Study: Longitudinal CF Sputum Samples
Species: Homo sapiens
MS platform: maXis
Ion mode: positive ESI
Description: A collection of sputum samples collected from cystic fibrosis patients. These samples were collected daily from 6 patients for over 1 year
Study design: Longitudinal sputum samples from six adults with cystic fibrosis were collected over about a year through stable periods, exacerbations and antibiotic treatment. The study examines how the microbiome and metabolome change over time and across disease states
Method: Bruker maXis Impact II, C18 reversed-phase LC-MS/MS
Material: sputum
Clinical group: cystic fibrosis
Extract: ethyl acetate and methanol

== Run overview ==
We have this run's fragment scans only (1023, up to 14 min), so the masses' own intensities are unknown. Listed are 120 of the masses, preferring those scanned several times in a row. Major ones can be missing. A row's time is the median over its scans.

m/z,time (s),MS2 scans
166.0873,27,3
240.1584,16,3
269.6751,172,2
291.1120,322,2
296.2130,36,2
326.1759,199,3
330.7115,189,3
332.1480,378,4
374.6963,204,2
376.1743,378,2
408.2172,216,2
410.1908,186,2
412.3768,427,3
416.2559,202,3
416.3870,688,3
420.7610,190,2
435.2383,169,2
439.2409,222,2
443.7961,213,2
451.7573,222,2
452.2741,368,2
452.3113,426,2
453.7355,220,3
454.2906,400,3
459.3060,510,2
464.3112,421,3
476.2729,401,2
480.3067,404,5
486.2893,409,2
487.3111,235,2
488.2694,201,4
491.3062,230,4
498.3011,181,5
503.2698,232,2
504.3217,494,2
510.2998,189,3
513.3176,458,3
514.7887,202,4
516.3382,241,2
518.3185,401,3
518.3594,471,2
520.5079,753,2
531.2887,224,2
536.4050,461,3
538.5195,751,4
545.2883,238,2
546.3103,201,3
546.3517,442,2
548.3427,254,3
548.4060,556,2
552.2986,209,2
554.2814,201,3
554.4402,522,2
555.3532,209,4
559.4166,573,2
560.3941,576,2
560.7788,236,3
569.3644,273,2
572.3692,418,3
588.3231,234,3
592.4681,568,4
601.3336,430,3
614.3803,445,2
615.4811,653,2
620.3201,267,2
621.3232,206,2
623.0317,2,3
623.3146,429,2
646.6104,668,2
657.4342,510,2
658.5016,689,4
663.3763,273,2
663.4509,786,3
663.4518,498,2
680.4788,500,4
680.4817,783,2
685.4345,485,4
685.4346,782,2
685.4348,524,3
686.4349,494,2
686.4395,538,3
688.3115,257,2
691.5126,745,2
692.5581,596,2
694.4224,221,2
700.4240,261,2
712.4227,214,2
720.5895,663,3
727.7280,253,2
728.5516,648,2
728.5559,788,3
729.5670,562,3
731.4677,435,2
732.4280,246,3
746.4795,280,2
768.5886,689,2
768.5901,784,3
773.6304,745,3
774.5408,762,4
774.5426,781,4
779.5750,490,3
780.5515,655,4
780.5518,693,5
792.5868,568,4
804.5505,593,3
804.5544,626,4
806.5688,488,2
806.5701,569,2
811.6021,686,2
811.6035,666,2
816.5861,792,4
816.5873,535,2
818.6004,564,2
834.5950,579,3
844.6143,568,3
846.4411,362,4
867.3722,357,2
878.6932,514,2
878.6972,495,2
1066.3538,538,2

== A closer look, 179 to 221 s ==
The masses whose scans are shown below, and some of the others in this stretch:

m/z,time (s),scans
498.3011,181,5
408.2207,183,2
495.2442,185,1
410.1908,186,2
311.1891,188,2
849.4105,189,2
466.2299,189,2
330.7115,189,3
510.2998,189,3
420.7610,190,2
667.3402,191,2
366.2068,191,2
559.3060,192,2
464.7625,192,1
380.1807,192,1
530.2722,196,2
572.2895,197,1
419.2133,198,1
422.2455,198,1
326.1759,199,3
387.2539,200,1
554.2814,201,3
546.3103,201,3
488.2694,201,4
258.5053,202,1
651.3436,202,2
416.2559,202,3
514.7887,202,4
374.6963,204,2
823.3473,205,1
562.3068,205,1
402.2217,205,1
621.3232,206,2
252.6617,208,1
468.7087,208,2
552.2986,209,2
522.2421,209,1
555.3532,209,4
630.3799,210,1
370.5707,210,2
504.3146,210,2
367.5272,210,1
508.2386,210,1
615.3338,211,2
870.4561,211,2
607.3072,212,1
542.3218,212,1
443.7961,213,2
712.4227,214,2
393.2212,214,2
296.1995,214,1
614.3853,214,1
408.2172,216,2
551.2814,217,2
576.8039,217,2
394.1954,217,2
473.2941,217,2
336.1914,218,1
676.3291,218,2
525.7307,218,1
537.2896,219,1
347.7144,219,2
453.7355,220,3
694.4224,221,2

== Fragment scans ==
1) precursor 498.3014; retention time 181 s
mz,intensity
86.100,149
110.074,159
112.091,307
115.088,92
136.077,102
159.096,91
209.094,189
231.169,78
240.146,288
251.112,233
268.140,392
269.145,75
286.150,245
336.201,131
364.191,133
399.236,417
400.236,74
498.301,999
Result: Likely formula C22H39N7O6 ([M+H]+, ion C22H40N7O6+). (p = 0.95).
Fragment ions:
- 498.301: C22H40N7O6+ precursor
- 400.236: C21H30N5O3+
- 399.236: C17H31N6O5+ (C5H9NO lost)
- 364.191: C12H26N7O6+
- 286.150: C11H20N5O4+
- 268.140: C11H18N5O3+
- 251.112: C11H15N4O3+
- 231.169: C11H23N2O3+
Structure candidates for C22H39N7O6 [M+H]+, most likely first:
- CC(C)CC(NC(=O)C(CCCNC(=N)N)NC(=O)C1CCC(=O)N1)C(=O)NC(C(=O)O)C(C)C (in silico) 0.12
- CCC(C)C(NC(=O)C(CCCNC(=N)N)NC(=O)C1CCC(=O)N1)C(=O)NC(C(=O)O)C(C)C (in silico) 0.05
- something else 0.83

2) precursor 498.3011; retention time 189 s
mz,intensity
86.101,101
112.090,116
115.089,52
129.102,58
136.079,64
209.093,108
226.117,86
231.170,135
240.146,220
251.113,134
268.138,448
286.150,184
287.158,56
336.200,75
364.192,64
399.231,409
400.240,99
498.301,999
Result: Likely formula C22H39N7O6 ([M+H]+, ion C22H40N7O6+). (p = 0.95).
Fragment ions:
- 498.301: C22H40N7O6+ precursor
- 400.240: C19H34N3O6+ (C3H6N4 lost)
- 399.231: C17H31N6O5+ (C5H9NO lost)
- 364.192: C12H26N7O6+
- 287.158: C13H23N2O5+
- 286.150: C11H20N5O4+
- 268.138: C11H18N5O3+
- 251.113: C11H15N4O3+
- 231.170: C11H23N2O3+
- 226.117: C10H16N3O3+
- 209.093: C10H13N2O3+
- 129.102: C6H13N2O+
Structure candidates for C22H39N7O6 [M+H]+, most likely first:
- CC(C)CC(NC(=O)C(CCCNC(=N)N)NC(=O)C1CCC(=O)N1)C(=O)NC(C(=O)O)C(C)C (in silico) 0.12
- CCC(C)C(NC(=O)C(CCCNC(=N)N)NC(=O)C1CCC(=O)N1)C(=O)NC(C(=O)O)C(C)C (in silico) 0.05
- something else 0.83

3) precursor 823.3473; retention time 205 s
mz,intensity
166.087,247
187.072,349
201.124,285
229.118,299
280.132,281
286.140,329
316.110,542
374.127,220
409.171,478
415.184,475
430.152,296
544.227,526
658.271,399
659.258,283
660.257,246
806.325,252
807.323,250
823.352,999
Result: Likely formula C35H50N8O15 ([M+H]+, ion C35H51N8O15+). (p = 0.74).
Fragment ions:
- 823.352: C35H51N8O15+ precursor
- 806.325: C35H48N7O15+ (NH3 lost)
- 201.124: C9H17N2O3+
- 166.087: C9H12NO2+
Structure candidates for C35H50N8O15 [M+H]+, most likely first:
- CC(C)CC(NC(=O)C(N)CC(=O)O)C(=O)NCC(=O)NC(CCC(=O)O)C(=O)NC(CCC(=O)O)C(=O)NC(CC(N)=O)C(=O)NC(Cc1ccccc1)C(=O)O 0.19
- CC(C)CC(N)C(=O)NC(CC(=O)O)C(=O)NCC(=O)NC(CCC(=O)O)C(=O)NC(CCC(=O)O)C(=O)NC(CC(N)=O)C(=O)NC(Cc1ccccc1)C(=O)O (in silico) 0.03
- something else 0.78

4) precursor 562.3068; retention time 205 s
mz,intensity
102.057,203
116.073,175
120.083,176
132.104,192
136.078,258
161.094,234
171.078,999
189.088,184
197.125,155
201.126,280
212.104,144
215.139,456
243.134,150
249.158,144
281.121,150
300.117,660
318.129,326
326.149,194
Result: Ion formula probably C24H44N5O10+. (p = 0.72).
Fragment ions:
- 318.129: C12H20N3O7+
- 249.158: C14H21N2O2+
- 243.134: C11H19N2O4+
- 215.139: C10H19N2O3+
- 201.126: C14H17O+
- 197.125: C5H17N4O4+
- 189.088: C7H13N2O4+
- 171.078: C7H11N2O3+

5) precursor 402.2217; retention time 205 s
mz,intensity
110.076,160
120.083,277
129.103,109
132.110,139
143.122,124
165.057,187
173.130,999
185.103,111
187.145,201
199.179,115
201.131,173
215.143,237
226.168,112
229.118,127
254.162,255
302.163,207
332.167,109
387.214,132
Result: Ion formula probably C18H32N3O7+. A better scan would help confirm this.

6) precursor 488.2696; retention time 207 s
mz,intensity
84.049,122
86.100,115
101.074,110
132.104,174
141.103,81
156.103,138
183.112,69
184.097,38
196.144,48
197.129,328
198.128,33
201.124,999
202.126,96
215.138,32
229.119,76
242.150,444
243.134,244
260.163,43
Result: Ion formula C21H38N5O8+; adduct and structure open. (p = 0.94).
Fragment ions:
- 260.163: C16H22NO2+
- 243.134: C11H19N2O4+
- 242.150: C11H20N3O3+
- 229.119: C10H17N2O4+
- 201.124: C9H17N2O3+
- 197.129: C10H17N2O2+
- 196.144: C10H18N3O+
- 183.112: C9H15N2O2+
- 156.103: C8H14NO2+
- 141.103: C7H13N2O+

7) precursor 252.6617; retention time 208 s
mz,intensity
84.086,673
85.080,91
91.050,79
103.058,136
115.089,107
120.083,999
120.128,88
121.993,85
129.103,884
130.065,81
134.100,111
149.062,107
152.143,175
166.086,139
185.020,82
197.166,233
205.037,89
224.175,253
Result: Formula: undetermined. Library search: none.

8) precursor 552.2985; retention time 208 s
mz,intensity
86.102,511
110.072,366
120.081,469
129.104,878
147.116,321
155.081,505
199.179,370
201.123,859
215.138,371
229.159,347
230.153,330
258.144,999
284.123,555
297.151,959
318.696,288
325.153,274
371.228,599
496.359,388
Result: Ion formula probably C26H42N5O8+. A better scan would help confirm this. (p = 0.52).
Fragment ions:
- 371.228: C17H31N4O5+
- 297.151: C12H25O8+
- 284.123: C12H18N3O5+
- 258.144: C11H20N3O4+
- 230.153: C15H20NO+
- 229.159: C16H21O+
- 215.138: C10H19N2O3+
- 201.123: C9H17N2O3+
- 199.179: C11H23N2O+
- 155.081: C7H11N2O2+
- 147.116: C11H15+
- 120.081: C8H10N+
- 110.072: C5H8N3+

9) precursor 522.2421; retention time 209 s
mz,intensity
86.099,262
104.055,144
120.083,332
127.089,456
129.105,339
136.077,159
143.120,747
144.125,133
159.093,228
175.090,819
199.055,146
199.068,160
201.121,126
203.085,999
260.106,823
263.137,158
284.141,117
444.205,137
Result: Ion formula probably C21H40N5O6S2+. (p = 0.69).
Fragment ions:
- 175.090: C7H15N2OS+
- 159.093: C10H11N2+
- 136.077: C8H10NO+
- 120.083: C5H14NS+

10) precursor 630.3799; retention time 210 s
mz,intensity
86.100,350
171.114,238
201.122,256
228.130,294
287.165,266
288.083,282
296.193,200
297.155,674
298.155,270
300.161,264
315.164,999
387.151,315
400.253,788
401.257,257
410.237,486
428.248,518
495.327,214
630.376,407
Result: Ion formula probably C28H52N7O9+. A better scan would help confirm this. (p = 0.76).
Fragment ions:
- 630.376: C28H52N7O9+ precursor
- 387.151: C15H23N4O8+
- 298.155: C17H20N3O2+
- 296.193: C10H26N5O5+
- 228.130: C5H18N5O5+
- 201.122: C9H17N2O3+
Structure candidates for C28H51N7O9 [M+H]+, most likely first:
- CCC(C)C(NC(=O)CNC(=O)C(N)CO)C(=O)NC(C)C(=O)NC(C(=O)NC(C)C(=O)NC(CC(C)C)C(=O)O)C(C)C 0.08
- CCC(C)C(NC(=O)C(CC(C)C)NC(=O)C(CO)NC(=O)C(N)CC(N)=O)C(=O)NC(C(=O)NC(C)C(=O)O)C(C)CC (in silico) 0.06
- something else 0.86

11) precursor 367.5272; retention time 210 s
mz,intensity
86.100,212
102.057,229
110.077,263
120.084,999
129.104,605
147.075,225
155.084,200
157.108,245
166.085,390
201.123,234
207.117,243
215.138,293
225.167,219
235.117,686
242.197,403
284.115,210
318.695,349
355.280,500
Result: By mass alone: 147.075 C5H11N2O3+. Formula: undetermined. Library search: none.

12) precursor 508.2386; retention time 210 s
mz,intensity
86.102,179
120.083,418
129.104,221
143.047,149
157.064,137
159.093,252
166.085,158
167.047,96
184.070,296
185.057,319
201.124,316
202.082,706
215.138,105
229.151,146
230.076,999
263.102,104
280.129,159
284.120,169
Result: Likely formula C23H33N5O8 ([M+H]+, ion C23H34N5O8+). (p = 0.89). Likely class: Polypeptides.
Fragment ions:
- 284.120: C7H18N5O7+
- 280.129: C13H18N3O4+
- 263.102: C13H15N2O4+
- 230.076: C8H12N3O5+
- 215.138: C10H19N2O3+
- 202.082: C7H12N3O4+
- 201.124: C9H17N2O3+
- 184.070: C7H10N3O3+
- 166.085: C9H12NO2+
- 157.064: C11H9O+
Structure candidates for C23H33N5O8 [M+H]+, most likely first:
- CC(C)CC(NC(=O)C(CC(=O)O)NC(=O)C(N)CC(N)=O)C(=O)NC(Cc1ccccc1)C(=O)O (in silico) 0.07
- CCC(C)C(NC(=O)C(CC(=O)O)NC(=O)C(N)CC(N)=O)C(=O)NC(Cc1ccccc1)C(=O)O (in silico) 0.03
- something else 0.90

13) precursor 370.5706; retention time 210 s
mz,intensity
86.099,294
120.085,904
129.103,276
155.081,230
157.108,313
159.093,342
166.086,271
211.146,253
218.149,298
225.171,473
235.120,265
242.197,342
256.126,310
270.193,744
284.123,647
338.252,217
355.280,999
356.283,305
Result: By mass alone: 129.103 C6H13N2O+. Formula: undetermined. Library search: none.

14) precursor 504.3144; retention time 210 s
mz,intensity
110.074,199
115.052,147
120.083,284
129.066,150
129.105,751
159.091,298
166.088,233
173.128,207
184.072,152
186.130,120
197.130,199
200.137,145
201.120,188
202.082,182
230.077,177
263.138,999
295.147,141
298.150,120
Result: Formula: undetermined. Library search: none.

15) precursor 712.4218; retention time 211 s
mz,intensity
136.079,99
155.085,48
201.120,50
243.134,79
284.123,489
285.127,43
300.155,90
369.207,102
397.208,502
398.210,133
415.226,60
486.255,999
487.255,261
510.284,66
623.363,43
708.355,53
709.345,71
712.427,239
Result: Likely formula C33H57N7O10 ([M+H]+, ion C33H58N7O10+). (p = 0.89).
Fragment ions:
- 712.427: C33H58N7O10+ precursor
- 623.363: C31H51N4O9+ (C2H7N3O lost)
- 487.255: C24H39O10+
- 486.255: C21H36N5O8+
- 155.085: C12H11+

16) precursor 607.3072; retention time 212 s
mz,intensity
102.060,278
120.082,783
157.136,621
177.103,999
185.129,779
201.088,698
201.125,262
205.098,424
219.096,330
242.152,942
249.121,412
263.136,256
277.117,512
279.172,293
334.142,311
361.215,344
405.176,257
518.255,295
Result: Likely formula C28H42N6O9 ([M+H]+, ion C28H43N6O9+). A better scan would help confirm this. (p = 0.72).
Fragment ions:
- 518.255: C25H36N5O7+ (C3H7NO2 lost)
- 279.172: C20H23O+
- 205.098: C11H13N2O2+
- 185.129: C9H17N2O2+

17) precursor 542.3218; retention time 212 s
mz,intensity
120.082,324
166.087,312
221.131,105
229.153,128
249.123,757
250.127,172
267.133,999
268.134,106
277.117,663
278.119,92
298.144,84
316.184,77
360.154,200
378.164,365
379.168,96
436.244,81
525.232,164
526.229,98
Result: Ion formula probably C25H44N5O8+. A better scan would help confirm this. (p = 0.62).
Fragment ions:
- 436.244: C22H34N3O6+
- 378.164: C13H24N5O8+
- 298.144: C18H20NO3+
- 277.117: C14H17N2O4+
- 267.133: C13H19N2O4+
- 249.123: C13H17N2O3+
- 229.153: C11H21N2O3+
- 221.131: C17H17+
- 166.087: C9H12NO2+

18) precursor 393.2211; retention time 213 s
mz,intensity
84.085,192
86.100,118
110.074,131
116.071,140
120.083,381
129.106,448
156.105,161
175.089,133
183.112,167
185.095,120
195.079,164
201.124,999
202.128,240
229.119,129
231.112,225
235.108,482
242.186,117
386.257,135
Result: By mass alone: 116.071 C5H10NO2+. Formula: undetermined. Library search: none.

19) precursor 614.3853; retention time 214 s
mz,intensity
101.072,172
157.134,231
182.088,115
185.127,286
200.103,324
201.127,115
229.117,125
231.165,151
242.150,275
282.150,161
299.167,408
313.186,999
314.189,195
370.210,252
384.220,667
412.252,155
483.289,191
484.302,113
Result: [M+H]+ of C28H51N7O8; a weak lead is CCC(C)C(NC(=O)C(NC(=O)C(C)NC(=O)C(C)N)C(C)C)C(=O)NC(CCC(N)=O)C(=O)NC(CC(C)C)C(=O)O or something close to it. (p = 0.51). Likely class: Carboxylic acids and derivatives.
Fragment ions:
- 483.289: C22H39N6O6+
- 370.210: C16H28N5O5+
- 242.150: C11H20N3O3+
- 201.127: C14H17O+
- 200.103: C8H14N3O3+
- 185.127: C9H17N2O2+
- 157.134: C8H17N2O+
- 101.072: C4H9N2O+

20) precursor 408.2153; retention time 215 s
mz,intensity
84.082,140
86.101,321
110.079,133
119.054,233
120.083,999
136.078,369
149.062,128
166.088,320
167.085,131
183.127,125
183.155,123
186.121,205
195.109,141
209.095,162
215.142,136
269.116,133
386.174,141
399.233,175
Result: Ion formula C20H30N3O6+; adduct and structure open. A better scan would help confirm this. Much of the strong signal is not assigned to this ion.

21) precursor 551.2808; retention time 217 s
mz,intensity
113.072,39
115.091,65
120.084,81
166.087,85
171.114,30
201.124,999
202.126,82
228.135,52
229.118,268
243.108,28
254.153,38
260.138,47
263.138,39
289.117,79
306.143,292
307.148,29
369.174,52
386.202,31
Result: Likely formula C25H38N6O8 ([M+H]+, ion C25H39N6O8+). A better scan would help confirm this. (p = 0.77).
Fragment ions:
- 306.143: C15H20N3O4+
- 260.138: C14H18N3O2+
- 201.124: C9H17N2O3+
- 166.087: C9H12NO2+

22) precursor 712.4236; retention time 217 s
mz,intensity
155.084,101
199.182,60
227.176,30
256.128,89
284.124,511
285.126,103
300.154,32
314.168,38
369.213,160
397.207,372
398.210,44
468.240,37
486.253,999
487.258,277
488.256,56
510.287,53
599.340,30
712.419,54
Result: Likely formula C33H57N7O10 ([M+H]+, ion C33H58N7O10+). (p = 0.92). Likely class: Carboxylic acids and derivatives.
Fragment ions:
- 712.419: C33H58N7O10+ precursor
- 199.182: C11H23N2O+
- 155.084: C12H11+

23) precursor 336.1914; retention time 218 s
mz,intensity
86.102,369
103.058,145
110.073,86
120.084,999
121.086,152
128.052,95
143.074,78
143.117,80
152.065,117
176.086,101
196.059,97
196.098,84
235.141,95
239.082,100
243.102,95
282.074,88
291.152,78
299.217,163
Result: Ion formula probably C17H26N3O4+. Much of the strong signal is not assigned to this ion.

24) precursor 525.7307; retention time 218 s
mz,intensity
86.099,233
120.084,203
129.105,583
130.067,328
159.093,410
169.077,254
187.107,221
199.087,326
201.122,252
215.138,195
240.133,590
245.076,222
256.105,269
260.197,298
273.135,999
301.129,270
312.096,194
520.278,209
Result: Formula: undetermined. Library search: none.

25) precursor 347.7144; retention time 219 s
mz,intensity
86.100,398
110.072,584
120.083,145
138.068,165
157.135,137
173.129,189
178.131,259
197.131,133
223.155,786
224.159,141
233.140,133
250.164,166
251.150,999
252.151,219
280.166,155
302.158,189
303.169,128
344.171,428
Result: Formula: undetermined. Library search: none.

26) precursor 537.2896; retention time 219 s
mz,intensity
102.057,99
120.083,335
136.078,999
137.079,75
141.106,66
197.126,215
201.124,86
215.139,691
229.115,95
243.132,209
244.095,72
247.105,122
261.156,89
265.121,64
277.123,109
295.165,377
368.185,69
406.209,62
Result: Likely formula C26H40N4O8 ([M+H]+, ion C26H41N4O8+). (p = 0.94). Likely class: Polypeptides.
Fragment ions:
- 295.165: C15H23N2O4+
- 277.123: C19H17O2+
- 265.121: C18H17O2+
- 261.156: C10H21N4O4+
- 244.095: C14H14NO3+
- 243.132: C11H19N2O4+
- 229.115: C5H17N4O6+
- 215.139: C10H19N2O3+
- 201.124: C9H17N2O3+
- 197.126: C5H17N4O4+

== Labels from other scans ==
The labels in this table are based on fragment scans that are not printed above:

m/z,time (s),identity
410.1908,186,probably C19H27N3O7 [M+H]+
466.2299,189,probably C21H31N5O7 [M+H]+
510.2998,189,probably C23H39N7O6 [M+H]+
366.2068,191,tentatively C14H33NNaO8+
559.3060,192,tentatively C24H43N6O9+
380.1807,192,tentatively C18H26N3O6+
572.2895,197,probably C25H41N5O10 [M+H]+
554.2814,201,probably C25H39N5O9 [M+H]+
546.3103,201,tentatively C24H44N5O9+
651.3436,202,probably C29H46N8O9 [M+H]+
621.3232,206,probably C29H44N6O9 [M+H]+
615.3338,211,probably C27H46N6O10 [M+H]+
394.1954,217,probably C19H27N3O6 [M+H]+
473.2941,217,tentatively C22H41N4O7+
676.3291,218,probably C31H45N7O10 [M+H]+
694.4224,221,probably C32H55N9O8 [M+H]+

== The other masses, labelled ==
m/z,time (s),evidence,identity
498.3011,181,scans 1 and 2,probably C22H39N7O6 [M+H]+
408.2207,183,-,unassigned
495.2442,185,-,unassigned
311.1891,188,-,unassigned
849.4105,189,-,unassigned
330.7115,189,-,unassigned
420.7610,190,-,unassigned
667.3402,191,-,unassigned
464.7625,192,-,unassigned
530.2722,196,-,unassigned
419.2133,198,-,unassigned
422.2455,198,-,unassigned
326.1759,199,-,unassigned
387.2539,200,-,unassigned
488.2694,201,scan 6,C21H38N5O8+
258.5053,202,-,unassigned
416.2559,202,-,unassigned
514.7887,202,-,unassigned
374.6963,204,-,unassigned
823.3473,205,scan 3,probably C35H50N8O15 [M+H]+
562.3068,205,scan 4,tentatively C24H44N5O10+
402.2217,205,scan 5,tentatively C18H32N3O7+
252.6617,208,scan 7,unassigned
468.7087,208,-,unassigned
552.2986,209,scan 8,tentatively C26H42N5O8+
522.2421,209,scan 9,tentatively C21H40N5O6S2+
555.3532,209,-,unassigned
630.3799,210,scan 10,tentatively C28H52N7O9+
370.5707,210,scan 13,unassigned
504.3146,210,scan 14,unassigned
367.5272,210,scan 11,unassigned
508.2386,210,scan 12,probably C23H33N5O8 [M+H]+
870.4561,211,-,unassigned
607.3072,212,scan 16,probably C28H42N6O9 [M+H]+
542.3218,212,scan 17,tentatively C25H44N5O8+
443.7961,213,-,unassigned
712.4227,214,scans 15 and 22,probably C33H57N7O10 [M+H]+
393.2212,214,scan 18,unassigned
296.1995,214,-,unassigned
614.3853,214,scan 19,"tentatively CCC(C)C(NC(=O)C(NC(=O)C(C)NC(=O)C(C)N)C(C)C)C(=O)NC(CCC(N)=O)C(=O)NC(CC(C)C)C(=O)O or an isomer, C28H51N7O8 [M+H]+"
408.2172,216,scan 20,probably C20H30N3O6+ (the spectrum may be mixed)
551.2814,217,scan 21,probably C25H38N6O8 [M+H]+
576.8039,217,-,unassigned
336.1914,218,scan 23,tentatively C17H26N3O4+ (the spectrum may be mixed)
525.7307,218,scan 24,unassigned
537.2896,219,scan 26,probably C26H40N4O8 [M+H]+
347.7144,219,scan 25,unassigned
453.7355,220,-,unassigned